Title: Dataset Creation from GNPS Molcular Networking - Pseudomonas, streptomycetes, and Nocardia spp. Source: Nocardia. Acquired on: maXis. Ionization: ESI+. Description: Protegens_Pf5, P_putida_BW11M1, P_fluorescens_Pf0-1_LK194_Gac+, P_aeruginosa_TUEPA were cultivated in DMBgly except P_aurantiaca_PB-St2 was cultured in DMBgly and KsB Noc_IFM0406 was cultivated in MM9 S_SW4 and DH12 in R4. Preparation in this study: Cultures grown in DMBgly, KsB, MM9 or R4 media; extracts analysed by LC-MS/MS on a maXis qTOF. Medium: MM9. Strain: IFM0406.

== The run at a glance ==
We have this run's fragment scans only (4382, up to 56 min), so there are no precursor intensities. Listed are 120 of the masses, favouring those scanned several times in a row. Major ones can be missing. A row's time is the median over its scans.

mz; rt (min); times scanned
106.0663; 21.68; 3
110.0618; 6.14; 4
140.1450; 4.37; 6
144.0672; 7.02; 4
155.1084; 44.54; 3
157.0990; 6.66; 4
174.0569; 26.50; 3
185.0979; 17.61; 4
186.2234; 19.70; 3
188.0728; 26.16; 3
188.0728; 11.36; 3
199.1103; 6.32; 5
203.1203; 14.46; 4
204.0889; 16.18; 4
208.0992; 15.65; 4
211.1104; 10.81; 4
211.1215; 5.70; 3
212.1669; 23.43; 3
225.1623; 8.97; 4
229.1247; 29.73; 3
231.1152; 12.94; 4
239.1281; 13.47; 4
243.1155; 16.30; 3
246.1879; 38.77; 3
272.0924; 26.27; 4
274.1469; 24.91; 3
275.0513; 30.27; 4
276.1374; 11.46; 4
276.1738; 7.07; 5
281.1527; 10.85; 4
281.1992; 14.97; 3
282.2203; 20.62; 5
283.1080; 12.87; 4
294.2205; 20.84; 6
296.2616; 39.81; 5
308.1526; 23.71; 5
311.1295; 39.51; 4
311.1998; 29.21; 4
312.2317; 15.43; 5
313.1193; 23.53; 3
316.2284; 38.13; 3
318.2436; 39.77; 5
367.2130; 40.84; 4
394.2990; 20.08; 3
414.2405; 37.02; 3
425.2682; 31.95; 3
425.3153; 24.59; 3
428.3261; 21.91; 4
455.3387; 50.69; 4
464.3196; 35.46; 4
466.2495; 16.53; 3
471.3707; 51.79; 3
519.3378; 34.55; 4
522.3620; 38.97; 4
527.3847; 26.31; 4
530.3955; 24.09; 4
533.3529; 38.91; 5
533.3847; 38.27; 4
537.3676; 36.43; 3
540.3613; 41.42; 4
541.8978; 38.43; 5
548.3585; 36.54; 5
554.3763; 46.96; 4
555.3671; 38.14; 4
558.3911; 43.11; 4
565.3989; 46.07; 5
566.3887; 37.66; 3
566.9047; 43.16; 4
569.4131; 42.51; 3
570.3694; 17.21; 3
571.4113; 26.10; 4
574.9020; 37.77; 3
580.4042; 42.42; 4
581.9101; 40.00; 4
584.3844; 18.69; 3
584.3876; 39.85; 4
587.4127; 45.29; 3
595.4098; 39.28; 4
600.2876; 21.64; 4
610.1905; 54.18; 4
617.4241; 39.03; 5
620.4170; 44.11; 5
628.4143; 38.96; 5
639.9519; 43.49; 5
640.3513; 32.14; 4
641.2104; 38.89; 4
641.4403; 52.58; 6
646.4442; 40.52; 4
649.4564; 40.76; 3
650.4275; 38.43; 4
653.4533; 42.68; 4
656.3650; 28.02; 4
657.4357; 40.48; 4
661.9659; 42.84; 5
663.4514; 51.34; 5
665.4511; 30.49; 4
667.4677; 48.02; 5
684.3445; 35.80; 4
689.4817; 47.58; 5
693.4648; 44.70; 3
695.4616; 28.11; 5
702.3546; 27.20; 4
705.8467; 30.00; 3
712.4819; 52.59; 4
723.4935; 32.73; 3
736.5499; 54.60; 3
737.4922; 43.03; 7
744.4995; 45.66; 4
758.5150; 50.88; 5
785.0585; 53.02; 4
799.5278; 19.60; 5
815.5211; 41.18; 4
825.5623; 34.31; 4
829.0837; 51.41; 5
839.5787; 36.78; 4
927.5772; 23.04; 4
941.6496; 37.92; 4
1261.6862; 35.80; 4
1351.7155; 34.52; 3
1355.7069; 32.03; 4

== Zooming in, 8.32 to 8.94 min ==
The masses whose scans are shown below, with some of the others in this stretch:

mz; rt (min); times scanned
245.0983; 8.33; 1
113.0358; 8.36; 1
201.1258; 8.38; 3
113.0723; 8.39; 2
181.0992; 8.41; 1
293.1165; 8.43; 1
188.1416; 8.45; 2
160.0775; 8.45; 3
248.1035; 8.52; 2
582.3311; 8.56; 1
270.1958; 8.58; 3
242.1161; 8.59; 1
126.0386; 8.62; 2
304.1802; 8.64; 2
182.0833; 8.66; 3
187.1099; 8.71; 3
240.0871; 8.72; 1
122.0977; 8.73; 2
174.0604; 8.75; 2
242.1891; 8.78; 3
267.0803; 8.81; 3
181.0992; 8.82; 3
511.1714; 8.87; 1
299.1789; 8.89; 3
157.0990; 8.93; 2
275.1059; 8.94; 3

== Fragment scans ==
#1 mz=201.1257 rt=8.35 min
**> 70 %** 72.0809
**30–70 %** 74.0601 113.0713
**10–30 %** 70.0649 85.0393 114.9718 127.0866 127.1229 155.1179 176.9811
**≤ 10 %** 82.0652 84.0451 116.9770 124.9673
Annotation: Ion C9H17N2O3+, likely [M+H]+ of C9H16N2O3; structure open. Estimated probability 0.96.
Chance of each structure for C9H16N2O3 [M+H]+:
  3-[(1R)-1-hydroxyethyl]-6-propan-2-ylpiperazine-2,5-dione, CC(C)C1NC(=O)C(C(C)O)NC1=O (0.14)
  none of these (0.86)
Fragment ions:
  m/z 155.1179 C8H15N2O+ loss of CH2O2
  m/z 127.1229 C7H15N2+ loss of C2H2O3
  m/z 127.0866 C6H11N2O+ loss of C3H6O2
  m/z 113.0713 C5H9N2O+ loss of C4H8O2
  m/z 85.0393 C3H5N2O+
  m/z 84.0451 C4H6NO+
  m/z 82.0652 C5H8N+
  m/z 74.0601 C3H8NO+
  m/z 72.0809 C4H10N+
  m/z 70.0649 C4H8N+

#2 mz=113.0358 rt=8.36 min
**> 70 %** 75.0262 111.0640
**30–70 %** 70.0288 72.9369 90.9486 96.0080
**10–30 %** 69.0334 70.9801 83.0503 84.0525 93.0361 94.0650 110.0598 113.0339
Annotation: Ion C4H5N2O2+, likely [M+H]+ of C4H4N2O2; structure open. Some main peaks are unassigned, so the spectrum may be mixed.

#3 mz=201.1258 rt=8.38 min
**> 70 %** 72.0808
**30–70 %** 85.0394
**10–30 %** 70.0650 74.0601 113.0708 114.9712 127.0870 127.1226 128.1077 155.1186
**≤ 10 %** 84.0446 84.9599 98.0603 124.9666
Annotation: Ion C9H17N2O3+, likely [M+H]+ of C9H16N2O3; structure open. Estimated probability 0.97.
Chance of each structure for C9H16N2O3 [M+H]+:
  3-[(1R)-1-hydroxyethyl]-6-propan-2-ylpiperazine-2,5-dione, CC(C)C1NC(=O)C(C(C)O)NC1=O (0.14)
  none of these (0.86)
Fragment ions:
  m/z 155.1186 C8H15N2O+ loss of CH2O2
  m/z 128.1077 C7H14NO+ loss of C2H3NO2
  m/z 127.1226 C7H15N2+ loss of C2H2O3
  m/z 127.0870 C6H11N2O+ loss of C3H6O2
  m/z 113.0708 C5H9N2O+ loss of C4H8O2
  m/z 98.0603 C5H8NO+
  m/z 85.0394 C3H5N2O+
  m/z 84.0446 C4H6NO+
  m/z 74.0601 C3H8NO+
  m/z 72.0808 C4H10N+
  m/z 70.0650 C4H8N+

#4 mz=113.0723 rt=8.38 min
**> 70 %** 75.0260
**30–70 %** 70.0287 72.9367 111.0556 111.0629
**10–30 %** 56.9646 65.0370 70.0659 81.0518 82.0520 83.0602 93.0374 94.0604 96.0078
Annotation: Ion formula probably C5H9N2O+. Some main peaks are unassigned, so the spectrum may be mixed.

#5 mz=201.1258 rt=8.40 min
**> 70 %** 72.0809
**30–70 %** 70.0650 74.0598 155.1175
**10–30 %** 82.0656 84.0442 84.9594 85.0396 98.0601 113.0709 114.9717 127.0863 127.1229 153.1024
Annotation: Ion C9H17N2O3+, likely [M+H]+ of C9H16N2O3; structure open. Estimated probability 0.97.
Chance of each structure for C9H16N2O3 [M+H]+:
  3-[(1R)-1-hydroxyethyl]-6-propan-2-ylpiperazine-2,5-dione, CC(C)C1NC(=O)C(C(C)O)NC1=O (0.14)
  none of these (0.86)
Fragment ions:
  m/z 155.1175 C8H15N2O+ loss of CH2O2
  m/z 153.1024 C8H13N2O+ loss of CH4O2
  m/z 127.1229 C7H15N2+ loss of C2H2O3
  m/z 127.0863 C6H11N2O+ loss of C3H6O2
  m/z 113.0709 C5H9N2O+ loss of C4H8O2
  m/z 98.0601 C5H8NO+
  m/z 85.0396 C3H5N2O+
  m/z 84.0442 C4H6NO+
  m/z 82.0656 C5H8N+
  m/z 74.0598 C3H8NO+
  m/z 72.0809 C4H10N+
  m/z 70.0650 C4H8N+

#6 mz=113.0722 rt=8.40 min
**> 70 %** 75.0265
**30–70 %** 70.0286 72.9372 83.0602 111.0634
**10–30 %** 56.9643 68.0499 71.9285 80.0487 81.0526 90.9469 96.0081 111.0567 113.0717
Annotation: Ion formula probably C5H9N2O+. Some main peaks are unassigned, so the spectrum may be mixed.

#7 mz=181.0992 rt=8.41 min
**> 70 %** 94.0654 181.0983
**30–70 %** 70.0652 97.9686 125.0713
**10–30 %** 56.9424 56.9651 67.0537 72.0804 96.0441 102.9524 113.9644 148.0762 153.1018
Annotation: Ion formula probably C9H13N2O2+. Estimated probability 0.84.
Fragment ions:
  m/z 181.0983 C9H13N2O2+ precursor
  m/z 153.1018 C8H13N2O+ loss of CO
  m/z 125.0713 C6H9N2O+ loss of C3H4O
  m/z 96.0441 C5H6NO+ loss of C4H7NO
  m/z 94.0654 C6H8N+ loss of C3H5NO2
  m/z 72.0804 C4H10N+
  m/z 70.0652 C4H8N+
  m/z 67.0537 C5H7+

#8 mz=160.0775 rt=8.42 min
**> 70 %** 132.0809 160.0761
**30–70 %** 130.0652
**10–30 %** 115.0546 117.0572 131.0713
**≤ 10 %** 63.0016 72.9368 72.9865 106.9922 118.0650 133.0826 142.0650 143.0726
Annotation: Tentatively quinolin-4-ylmethanol, OCc1ccnc2ccccc12 (C10H9NO, [M+H]+). Estimated probability 0.57.
Chance of each structure for C10H9NO [M+H]+:
  quinolin-4-ylmethanol, OCc1ccnc2ccccc12 (0.57)
  none of these (0.43)
Fragment ions:
  m/z 160.0761 C10H10NO+ precursor
  m/z 143.0726 C10H9N+•
  m/z 142.0650 C10H8N+ loss of H2O
  m/z 132.0809 C9H10N+ loss of CO
  m/z 130.0652 C9H8N+ loss of CH2O
  m/z 118.0650 C8H8N+ loss of C2H2O
  m/z 117.0572 C8H7N+•
  m/z 115.0546 C9H7+ loss of CH3NO

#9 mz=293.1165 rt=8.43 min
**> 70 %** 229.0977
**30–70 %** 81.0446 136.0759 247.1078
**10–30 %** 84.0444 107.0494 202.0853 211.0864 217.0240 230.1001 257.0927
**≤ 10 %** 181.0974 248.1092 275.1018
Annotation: Ion C14H17N2O5+, likely [M+H]+ of C14H16N2O5; structure open. Estimated probability 0.92.
Chance of each structure for C14H16N2O5 [M+H]+:
  O=C(O)CCC1NC(=O)C(Cc2ccc(O)cc2)NC1=O (in silico) (0.12)
  O=C(O)C1C=CCC2=NC3C(C(=O)O)C=CCC3(O)NC21 (0.04)
  none of these (0.84)
Fragment ions:
  m/z 275.1018 C14H15N2O4+ loss of H2O
  m/z 257.0927 C14H13N2O3+ loss of 2 H2O
  m/z 247.1078 C13H15N2O3+ loss of CH2O2
  m/z 229.0977 C13H13N2O2+ loss of CH2O2 + H2O
  m/z 211.0864 C13H11N2O+
  m/z 202.0853 C12H12NO2+ loss of C2H5NO3
  m/z 181.0974 C9H13N2O2+
  m/z 136.0759 C8H10NO+
  m/z 107.0494 C7H7O+
  m/z 84.0444 C4H6NO+
  m/z 81.0446 C4H5N2+

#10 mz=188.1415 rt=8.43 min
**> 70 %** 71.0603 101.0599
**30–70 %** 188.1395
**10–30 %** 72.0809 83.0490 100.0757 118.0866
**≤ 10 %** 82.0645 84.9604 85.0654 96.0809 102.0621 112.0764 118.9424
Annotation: Ion C8H18N3O2+, likely [M+H]+ of C8H17N3O2; structure open. Estimated probability 0.85.
Fragment ions:
  m/z 188.1395 C8H18N3O2+ precursor
  m/z 118.0866 C5H12NO2+ loss of C3H6N2
  m/z 112.0764 C6H10NO+ loss of C2H8N2O
  m/z 101.0599 C5H9O2+ loss of C3H9N3
  m/z 100.0757 C5H10NO+ loss of C3H8N2O
  m/z 96.0809 C6H10N+ loss of C2H8N2O2
  m/z 85.0654 C5H9O+
  m/z 83.0490 C5H7O+
  m/z 82.0645 C5H8N+
  m/z 72.0809 C4H10N+
  m/z 71.0603 C3H7N2+

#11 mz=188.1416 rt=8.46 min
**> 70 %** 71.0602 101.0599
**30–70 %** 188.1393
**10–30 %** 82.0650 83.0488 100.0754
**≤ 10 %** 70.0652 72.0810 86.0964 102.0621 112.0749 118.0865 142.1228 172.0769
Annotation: Ion C8H18N3O2+, likely [M+H]+ of C8H17N3O2; structure open. Estimated probability 0.85.
Fragment ions:
  m/z 188.1393 C8H18N3O2+ precursor
  m/z 118.0865 C5H12NO2+ loss of C3H6N2
  m/z 101.0599 C5H9O2+ loss of C3H9N3
  m/z 100.0754 C5H10NO+ loss of C3H8N2O
  m/z 86.0964 C5H12N+
  m/z 83.0488 C5H7O+
  m/z 82.0650 C5H8N+
  m/z 72.0810 C4H10N+
  m/z 71.0602 C3H7N2+

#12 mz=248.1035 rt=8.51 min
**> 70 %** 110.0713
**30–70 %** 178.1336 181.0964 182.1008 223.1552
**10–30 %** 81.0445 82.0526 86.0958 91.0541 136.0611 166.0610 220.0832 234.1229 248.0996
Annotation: Ion formula probably C10H15N3NaO3+. This ion alone may not settle the call. Estimated probability 0.67.
Fragment ions:
  m/z 248.0996 C10H15N3NaO3+ precursor
  m/z 220.0832 C9H13N2NaO3+•
  m/z 181.0964 C9H13N2O2+ loss of CH2NNaO
  m/z 166.0610 C7H8N3O2+ loss of C3H7NaO
  m/z 110.0713 C5H8N3+
  m/z 91.0541 C7H7+
  m/z 86.0958 C5H12N+
  m/z 81.0445 C4H5N2+

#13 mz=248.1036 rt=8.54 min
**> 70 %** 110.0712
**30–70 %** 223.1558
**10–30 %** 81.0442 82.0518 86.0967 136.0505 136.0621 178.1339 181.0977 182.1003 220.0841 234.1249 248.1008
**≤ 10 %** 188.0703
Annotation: Ion formula probably C10H15N3NaO3+. This ion alone may not settle the call. Estimated probability 0.78.
Fragment ions:
  m/z 248.1008 C10H15N3NaO3+ precursor
  m/z 181.0977 C9H13N2O2+ loss of CH2NNaO
  m/z 136.0621 C7H8N2O+•
  m/z 136.0505 C6H6N3O+
  m/z 110.0712 C5H8N3+
  m/z 86.0967 C5H12N+
  m/z 81.0442 C4H5N2+

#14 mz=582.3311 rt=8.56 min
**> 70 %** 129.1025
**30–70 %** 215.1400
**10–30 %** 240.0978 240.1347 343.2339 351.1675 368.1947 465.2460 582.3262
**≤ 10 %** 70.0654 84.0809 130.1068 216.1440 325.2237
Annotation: Ion C26H44N7O8+, likely [M+H]+ of C26H43N7O8; structure open. Estimated probability 0.96. Likely class: Polypeptides.
Fragment ions:
  m/z 582.3262 C26H44N7O8+ precursor
  m/z 368.1947 C16H26N5O5+
  m/z 351.1675 C16H23N4O5+
  m/z 343.2339 C16H31N4O4+
  m/z 240.1347 C11H18N3O3+
  m/z 215.1400 C10H19N2O3+
  m/z 129.1025 C6H13N2O+
  m/z 84.0809 C5H10N+
  m/z 70.0654 C4H8N+

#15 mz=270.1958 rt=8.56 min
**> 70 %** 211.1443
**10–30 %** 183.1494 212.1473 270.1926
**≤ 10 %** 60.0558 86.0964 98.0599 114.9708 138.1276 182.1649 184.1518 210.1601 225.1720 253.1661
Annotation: Tentatively cyclo(L-Leu-Arg), CC(C)CC1NC(=O)C(CCCNC(=N)N)NC1=O or a related isomer (C12H23N5O2, [M+H]+). Estimated probability 0.51. Likely class: Carboxylic acids and derivatives.
Chance of each structure for C12H23N5O2 [M+H]+:
  cyclo(L-Leu-Arg), CC(C)CC1NC(=O)C(CCCNC(=N)N)NC1=O (0.20)
  CCC(C)C1NC(=O)C(CCCNC(=N)N)NC1=O (in silico) (0.08)
  none of these (0.72)
Fragment ions:
  m/z 270.1926 C12H24N5O2+ precursor
  m/z 253.1661 C12H21N4O2+ loss of NH3
  m/z 211.1443 C11H19N2O2+ loss of CH5N3
  m/z 183.1494 C10H19N2O+ loss of C2H5N3O

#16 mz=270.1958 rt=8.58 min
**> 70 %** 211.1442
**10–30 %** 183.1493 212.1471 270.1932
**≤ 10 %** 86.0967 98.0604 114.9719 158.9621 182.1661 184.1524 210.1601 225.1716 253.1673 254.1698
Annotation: Tentatively cyclo(L-Leu-Arg), CC(C)CC1NC(=O)C(CCCNC(=N)N)NC1=O or a related isomer (C12H23N5O2, [M+H]+). Estimated probability 0.51. Likely class: Carboxylic acids and derivatives.
Chance of each structure for C12H23N5O2 [M+H]+:
  cyclo(L-Leu-Arg), CC(C)CC1NC(=O)C(CCCNC(=N)N)NC1=O (0.20)
  CCC(C)C1NC(=O)C(CCCNC(=N)N)NC1=O (in silico) (0.08)
  none of these (0.72)
Fragment ions:
  m/z 270.1932 C12H24N5O2+ precursor
  m/z 253.1673 C12H21N4O2+ loss of NH3
  m/z 211.1442 C11H19N2O2+ loss of CH5N3
  m/z 183.1493 C10H19N2O+ loss of C2H5N3O
  m/z 98.0604 C5H8NO+

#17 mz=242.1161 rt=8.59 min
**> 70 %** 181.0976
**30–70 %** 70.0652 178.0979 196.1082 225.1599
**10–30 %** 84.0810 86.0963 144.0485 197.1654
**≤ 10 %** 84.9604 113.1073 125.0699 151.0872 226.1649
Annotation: Ion formula probably C10H16N3O4+. Estimated probability 0.62.
Fragment ions:
  m/z 196.1082 C9H14N3O2+ loss of CH2O2
  m/z 181.0976 C9H13N2O2+ loss of CH3NO2
  m/z 178.0979 C9H12N3O+ loss of CH2O2 + H2O
  m/z 151.0872 C8H11N2O+ loss of C2H5NO3
  m/z 125.0699 C6H9N2O+
  m/z 113.1073 C6H13N2+
  m/z 86.0963 C5H12N+
  m/z 84.0810 C5H10N+
  m/z 70.0652 C4H8N+

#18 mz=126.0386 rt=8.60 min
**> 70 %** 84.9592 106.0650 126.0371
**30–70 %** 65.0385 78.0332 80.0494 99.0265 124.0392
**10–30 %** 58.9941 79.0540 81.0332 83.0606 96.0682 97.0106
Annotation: Ion formula probably C6H8NS+. Estimated probability 0.85.
Fragment ions:
  m/z 126.0371 C6H8NS+ precursor
  m/z 99.0265 C5H7S+ loss of HCN
  m/z 97.0106 C5H5S+ loss of CH3N
  m/z 80.0494 C5H6N+ loss of CH2S
  m/z 79.0540 C6H7+ loss of HNS
  m/z 78.0332 C5H4N+ loss of CH4S
  m/z 65.0385 C5H5+ loss of CH3NS
  m/z 58.9941 C2H3S+ loss of C4H5N

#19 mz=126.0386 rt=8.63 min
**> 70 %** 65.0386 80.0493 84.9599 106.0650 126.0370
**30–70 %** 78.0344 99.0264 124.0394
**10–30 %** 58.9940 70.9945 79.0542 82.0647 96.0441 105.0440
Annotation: Ion formula probably C6H8NS+. Estimated probability 0.85.
Fragment ions:
  m/z 126.0370 C6H8NS+ precursor
  m/z 99.0264 C5H7S+ loss of HCN
  m/z 82.0647 C5H8N+ loss of CS
  m/z 80.0493 C5H6N+ loss of CH2S
  m/z 79.0542 C6H7+ loss of HNS
  m/z 78.0344 C5H4N+ loss of CH4S
  m/z 70.9945 C3H3S+ loss of C3H5N
  m/z 65.0386 C5H5+ loss of CH3NS
  m/z 58.9940 C2H3S+ loss of C4H5N

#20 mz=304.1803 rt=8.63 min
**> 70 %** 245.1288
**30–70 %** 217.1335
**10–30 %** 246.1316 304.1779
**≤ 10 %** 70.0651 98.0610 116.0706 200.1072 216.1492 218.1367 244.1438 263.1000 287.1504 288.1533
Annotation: Tentatively N=C(N)NCCCC1NC(=O)C(Cc2ccccc2)NC1=O or a related isomer (C15H21N5O2, [M+H]+). Estimated probability 0.52. Likely class: Carboxylic acids and derivatives.
Chance of each structure for C15H21N5O2 [M+H]+:
  N=C(N)NCCCC1NC(=O)C(Cc2ccccc2)NC1=O (0.44)
  none of these (0.56)
Fragment ions:
  m/z 304.1779 C15H22N5O2+ precursor
  m/z 287.1504 C15H19N4O2+ loss of NH3
  m/z 245.1288 C14H17N2O2+ loss of CH5N3
  m/z 244.1438 C14H18N3O+ loss of CH4N2O
  m/z 217.1335 C13H17N2O+ loss of C2H5N3O
  m/z 216.1492 C13H18N3+ loss of C2H4N2O2
  m/z 200.1072 C13H14NO+
  m/z 98.0610 C5H8NO+

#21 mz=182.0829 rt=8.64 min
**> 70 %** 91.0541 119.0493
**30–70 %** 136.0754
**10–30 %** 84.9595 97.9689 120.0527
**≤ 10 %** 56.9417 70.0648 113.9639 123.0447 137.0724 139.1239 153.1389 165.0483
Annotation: Tentatively Tyrosine, NC(Cc1ccc(O)cc1)C(=O)O (C9H11NO3, [M+H]+). Estimated probability 0.50. Likely class: Carboxylic acids and derivatives.
Chance of each structure for C9H11NO3 [M+H]+:
  Tyrosine, NC(Cc1ccc(O)cc1)C(=O)O (0.50)
  o-Tyrosine, NC(Cc1ccccc1O)C(=O)O (0.27)
  none of these (0.23)
Fragment ions:
  m/z 136.0754 C8H10NO+ loss of CH2O2
  m/z 123.0447 C7H7O2+ loss of C2H5NO
  m/z 119.0493 C8H7O+ loss of CH5NO2
  m/z 91.0541 C7H7+ loss of C2H5NO3
  m/z 70.0648 C4H8N+

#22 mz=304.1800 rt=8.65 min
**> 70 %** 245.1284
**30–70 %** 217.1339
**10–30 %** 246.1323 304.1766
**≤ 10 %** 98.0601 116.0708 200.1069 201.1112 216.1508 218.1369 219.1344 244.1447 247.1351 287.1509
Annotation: Tentatively N=C(N)NCCCC1NC(=O)C(Cc2ccccc2)NC1=O or a related isomer (C15H21N5O2, [M+H]+). Estimated probability 0.52. Likely class: Carboxylic acids and derivatives.
Chance of each structure for C15H21N5O2 [M+H]+:
  N=C(N)NCCCC1NC(=O)C(Cc2ccccc2)NC1=O (0.44)
  none of these (0.56)
Fragment ions:
  m/z 304.1766 C15H22N5O2+ precursor
  m/z 287.1509 C15H19N4O2+ loss of NH3
  m/z 245.1284 C14H17N2O2+ loss of CH5N3
  m/z 244.1447 C14H18N3O+ loss of CH4N2O
  m/z 217.1339 C13H17N2O+ loss of C2H5N3O
  m/z 200.1069 C13H14NO+
  m/z 98.0601 C5H8NO+

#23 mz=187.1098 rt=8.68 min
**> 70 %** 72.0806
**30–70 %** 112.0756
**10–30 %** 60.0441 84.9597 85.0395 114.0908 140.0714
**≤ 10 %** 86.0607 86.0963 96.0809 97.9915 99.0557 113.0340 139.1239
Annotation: Ion C8H15N2O3+, likely [M+H]+ of C8H14N2O3; structure open. Estimated probability 0.87.
Chance of each structure for C8H14N2O3 [M+H]+:
  3-(hydroxymethyl)-6-propan-2-ylpiperazine-2,5-dione, CC(C)C1NC(=O)C(CO)NC1=O (0.31)
  none of these (0.69)
Fragment ions:
  m/z 140.0714 C7H10NO2+ loss of CH5NO
  m/z 114.0908 C6H12NO+ loss of C2H3NO2
  m/z 113.0340 C4H5N2O2+ loss of C4H10O
  m/z 112.0756 C6H10NO+ loss of C2H5NO2
  m/z 99.0557 C4H7N2O+ loss of C4H8O2
  m/z 96.0809 C6H10N+ loss of C2H5NO3
  m/z 86.0963 C5H12N+
  m/z 86.0607 C4H8NO+
  m/z 85.0395 C3H5N2O+
  m/z 72.0806 C4H10N+
  m/z 60.0441 C2H6NO+

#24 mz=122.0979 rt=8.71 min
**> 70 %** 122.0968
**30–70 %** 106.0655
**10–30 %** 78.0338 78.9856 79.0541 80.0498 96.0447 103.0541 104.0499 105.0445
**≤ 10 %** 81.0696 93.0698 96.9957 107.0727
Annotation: Ion C8H12N+, likely [M+H]+ of C8H11N; structure open. Estimated probability 1.00.
Chance of each structure for C8H11N [M+H]+:
  5-Ethyl-2-methylpyridine, CCc1ccc(C)nc1 (0.09)
  N,N-Dimethylaniline, CN(C)c1ccccc1 (0.05)
  2,5-Xylidine, Cc1ccc(C)c(N)c1 (0.04)
  none of these (0.82)
Fragment ions:
  m/z 122.0968 C8H12N+ precursor
  m/z 107.0727 C7H9N+•
  m/z 106.0655 C7H8N+ loss of CH4
  m/z 93.0698 C7H9+ loss of CH3N
  m/z 81.0696 C6H9+ loss of C2H3N
  m/z 80.0498 C5H6N+ loss of C3H6
  m/z 79.0541 C6H7+ loss of C2H5N
  m/z 78.0338 C5H4N+ loss of C3H8

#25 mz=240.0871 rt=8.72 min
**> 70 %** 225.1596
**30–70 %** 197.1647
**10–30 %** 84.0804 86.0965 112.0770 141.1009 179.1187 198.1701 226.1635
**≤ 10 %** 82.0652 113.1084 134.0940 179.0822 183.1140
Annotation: Small ions: 86.0965 C5H12N+, 84.0804 C5H10N+, 82.0652 C5H8N+. Often a marker: 86.0965 (leucine or isoleucine immonium), 84.0804 (lysine or pipecolate immonium); isomers are possible. No formula scored well. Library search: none.

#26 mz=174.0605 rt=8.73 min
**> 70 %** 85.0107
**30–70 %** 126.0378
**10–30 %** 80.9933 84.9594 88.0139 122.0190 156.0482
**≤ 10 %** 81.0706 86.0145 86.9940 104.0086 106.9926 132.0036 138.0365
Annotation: Ion C7H12NO2S+, likely [M+H]+ of C7H11NO2S; structure open. Estimated probability 0.97. Likely class: Azoles.
Chance of each structure for C7H11NO2S [M+H]+:
  2-[2-(2-hydroxyethyl)-1,3-thiazol-4-yl]ethanol, OCCc1csc(CCO)n1 (0.31)
  1-[2-(2-hydroxyethyl)-1,3-thiazol-4-yl]ethanol, CC(O)c1csc(CCO)n1 (0.03)
  none of these (0.66)
Fragment ions:
  m/z 156.0482 C7H10NOS+ loss of H2O
  m/z 138.0365 C7H8NS+ loss of 2 H2O
  m/z 126.0378 C6H8NS+ loss of CH4O2
  m/z 122.0190 C7H6S+•
  m/z 85.0107 C4H5S+ loss of C3H7NO2
  m/z 81.0706 C6H9+ loss of CH3NO2S

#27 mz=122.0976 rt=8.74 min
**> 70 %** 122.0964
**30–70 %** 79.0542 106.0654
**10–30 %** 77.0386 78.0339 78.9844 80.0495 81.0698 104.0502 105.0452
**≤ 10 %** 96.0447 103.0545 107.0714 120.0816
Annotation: Composition C8H12N+; not identified further. Estimated probability 1.00.
Fragment ions:
  m/z 122.0964 C8H12N+ precursor
  m/z 106.0654 C7H8N+ loss of CH4
  m/z 81.0698 C6H9+ loss of C2H3N
  m/z 80.0495 C5H6N+ loss of C3H6
  m/z 79.0542 C6H7+ loss of C2H5N
  m/z 78.0339 C5H4N+ loss of C3H8
  m/z 77.0386 C6H5+ loss of C2H7N

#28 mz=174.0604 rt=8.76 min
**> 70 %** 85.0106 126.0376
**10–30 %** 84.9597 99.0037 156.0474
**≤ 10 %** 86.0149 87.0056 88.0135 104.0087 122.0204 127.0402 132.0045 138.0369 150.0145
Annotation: Ion C7H12NO2S+, likely [M+H]+ of C7H11NO2S; structure open. Estimated probability 0.97. Likely class: Azoles.
Chance of each structure for C7H11NO2S [M+H]+:
  2-[2-(2-hydroxyethyl)-1,3-thiazol-4-yl]ethanol, OCCc1csc(CCO)n1 (0.31)
  1-[2-(2-hydroxyethyl)-1,3-thiazol-4-yl]ethanol, CC(O)c1csc(CCO)n1 (0.03)
  none of these (0.66)
Fragment ions:
  m/z 156.0474 C7H10NOS+ loss of H2O
  m/z 138.0369 C7H8NS+ loss of 2 H2O
  m/z 126.0376 C6H8NS+ loss of CH4O2
  m/z 85.0106 C4H5S+ loss of C3H7NO2

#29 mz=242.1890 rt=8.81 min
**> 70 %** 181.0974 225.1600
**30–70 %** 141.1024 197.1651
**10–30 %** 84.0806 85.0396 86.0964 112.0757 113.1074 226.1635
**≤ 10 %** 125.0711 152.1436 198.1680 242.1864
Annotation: Ion C12H24N3O2+, likely [M+H]+ of C12H23N3O2; structure open. Estimated probability 0.81.
Chance of each structure for C12H23N3O2 [M+H]+:
  3-(4-aminobutyl)-6-(2-methylpropyl)piperazine-2,5-dione, CC(C)CC1NC(=O)C(CCCCN)NC1=O (0.25)
  3-(4-aminobutyl)-6-[(2S)-butan-2-yl]piperazine-2,5-dione, CCC(C)C1NC(=O)C(CCCCN)NC1=O (in silico) (0.06)
  none of these (0.69)
Fragment ions:
  m/z 242.1864 C12H24N3O2+ precursor
  m/z 225.1600 C12H21N2O2+ loss of NH3
  m/z 197.1651 C11H21N2O+ loss of CH3NO
  m/z 152.1436 C10H18N+ loss of C2H6N2O2
  m/z 141.1024 C7H13N2O+
  m/z 125.0711 C6H9N2O+
  m/z 113.1074 C6H13N2+
  m/z 112.0757 C6H10NO+
  m/z 86.0964 C5H12N+
  m/z 85.0396 C3H5N2O+
  m/z 84.0806 C5H10N+

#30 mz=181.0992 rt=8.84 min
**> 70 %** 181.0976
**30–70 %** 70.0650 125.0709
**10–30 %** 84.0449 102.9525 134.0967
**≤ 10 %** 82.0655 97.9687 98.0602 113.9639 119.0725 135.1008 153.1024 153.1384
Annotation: Composition C9H13N2O2+; not identified further. Estimated probability 0.90.
Fragment ions:
  m/z 181.0976 C9H13N2O2+ precursor
  m/z 153.1024 C8H13N2O+ loss of CO
  m/z 125.0709 C6H9N2O+ loss of C3H4O
  m/z 119.0725 C8H9N+•
  m/z 98.0602 C5H8NO+ loss of C4H5NO
  m/z 84.0449 C4H6NO+ loss of C5H7NO
  m/z 82.0655 C5H8N+ loss of C4H5NO2
  m/z 70.0650 C4H8N+

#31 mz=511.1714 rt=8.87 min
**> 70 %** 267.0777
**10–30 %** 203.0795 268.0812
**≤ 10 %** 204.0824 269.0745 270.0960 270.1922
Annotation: Ion formula probably C20H32N4NaO6S2+. Estimated probability 0.88. Likely class: Carboxylic acids and derivatives.
Fragment ions:
  m/z 203.0795 C9H12N2NaO2+

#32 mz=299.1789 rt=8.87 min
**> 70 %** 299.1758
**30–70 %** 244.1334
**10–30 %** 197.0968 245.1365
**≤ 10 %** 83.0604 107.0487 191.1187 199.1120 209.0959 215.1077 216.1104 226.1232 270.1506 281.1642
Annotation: Composition C18H23N2O2+; not identified further. Estimated probability 0.93.
Fragment ions:
  m/z 299.1758 C18H23N2O2+ precursor
  m/z 281.1642 C18H21N2O+ loss of H2O
  m/z 270.1506 C17H20NO2+ loss of CH3N
  m/z 244.1334 C15H18NO2+ loss of C3H5N
  m/z 226.1232 C15H16NO+ loss of C3H7NO
  m/z 215.1077 C14H15O2+ loss of C4H8N2
  m/z 209.0959 C15H13O+ loss of C3H10N2O
  m/z 199.1120 C14H15O+
  m/z 197.0968 C14H13O+
  m/z 107.0487 C7H7O+
  m/z 83.0604 C4H7N2+

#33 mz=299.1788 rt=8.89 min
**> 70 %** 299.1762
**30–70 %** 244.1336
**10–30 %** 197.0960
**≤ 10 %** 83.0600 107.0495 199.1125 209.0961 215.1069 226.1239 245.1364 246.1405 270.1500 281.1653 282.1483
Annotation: Composition C18H23N2O2+; not identified further. Estimated probability 0.93.
Fragment ions:
  m/z 299.1762 C18H23N2O2+ precursor
  m/z 281.1653 C18H21N2O+ loss of H2O
  m/z 270.1500 C17H20NO2+ loss of CH3N
  m/z 244.1336 C15H18NO2+ loss of C3H5N
  m/z 226.1239 C15H16NO+ loss of C3H7NO
  m/z 215.1069 C14H15O2+ loss of C4H8N2
  m/z 209.0961 C15H13O+ loss of C3H10N2O
  m/z 197.0960 C14H13O+

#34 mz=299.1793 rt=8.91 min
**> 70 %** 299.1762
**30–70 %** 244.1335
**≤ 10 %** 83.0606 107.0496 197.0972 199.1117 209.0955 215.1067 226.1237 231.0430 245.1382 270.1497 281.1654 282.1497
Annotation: Composition C18H23N2O2+; not identified further. Estimated probability 0.93.
Fragment ions:
  m/z 299.1762 C18H23N2O2+ precursor
  m/z 282.1497 C18H20NO2+ loss of NH3
  m/z 281.1654 C18H21N2O+ loss of H2O
  m/z 270.1497 C17H20NO2+ loss of CH3N
  m/z 244.1335 C15H18NO2+ loss of C3H5N
  m/z 226.1237 C15H16NO+ loss of C3H7NO
  m/z 215.1067 C14H15O2+ loss of C4H8N2
  m/z 209.0955 C15H13O+ loss of C3H10N2O
  m/z 197.0972 C14H13O+
  m/z 107.0496 C7H7O+

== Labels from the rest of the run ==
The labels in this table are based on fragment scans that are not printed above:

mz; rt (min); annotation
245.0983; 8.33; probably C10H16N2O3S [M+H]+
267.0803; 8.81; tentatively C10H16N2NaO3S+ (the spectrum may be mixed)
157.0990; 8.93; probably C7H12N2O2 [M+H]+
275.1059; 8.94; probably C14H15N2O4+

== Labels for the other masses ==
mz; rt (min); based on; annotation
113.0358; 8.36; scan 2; probably C4H4N2O2 [M+H]+ (the spectrum may be mixed)
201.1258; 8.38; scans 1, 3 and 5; probably C9H16N2O3 [M+H]+
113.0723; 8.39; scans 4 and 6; tentatively C5H9N2O+ (the spectrum may be mixed)
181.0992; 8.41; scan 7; tentatively C9H13N2O2+
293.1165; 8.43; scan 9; probably C14H16N2O5 [M+H]+
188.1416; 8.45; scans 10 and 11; probably C8H17N3O2 [M+H]+
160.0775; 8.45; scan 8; tentatively quinolin-4-ylmethanol, C10H9NO [M+H]+
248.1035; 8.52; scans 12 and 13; tentatively C10H15N3NaO3+
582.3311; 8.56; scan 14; probably C26H43N7O8 [M+H]+
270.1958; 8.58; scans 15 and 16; tentatively cyclo(L-Leu-Arg) or an isomer, C12H23N5O2 [M+H]+
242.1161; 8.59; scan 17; tentatively C10H16N3O4+
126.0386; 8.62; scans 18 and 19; tentatively C6H8NS+
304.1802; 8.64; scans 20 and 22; tentatively N=C(N)NCCCC1NC(=O)C(Cc2ccccc2)NC1=O or an isomer, C15H21N5O2 [M+H]+
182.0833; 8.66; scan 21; tentatively Tyrosine, C9H11NO3 [M+H]+
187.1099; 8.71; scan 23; probably C8H14N2O3 [M+H]+
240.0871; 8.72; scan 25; unlabelled
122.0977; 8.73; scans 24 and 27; probably C8H11N [M+H]+
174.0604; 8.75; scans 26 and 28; probably C7H11NO2S [M+H]+
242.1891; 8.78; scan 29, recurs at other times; probably C12H23N3O2 [M+H]+ (perhaps background, or a peak's tail)
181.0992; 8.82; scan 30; C9H13N2O2+
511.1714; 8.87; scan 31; tentatively C20H32N4NaO6S2+
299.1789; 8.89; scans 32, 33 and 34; C18H23N2O2+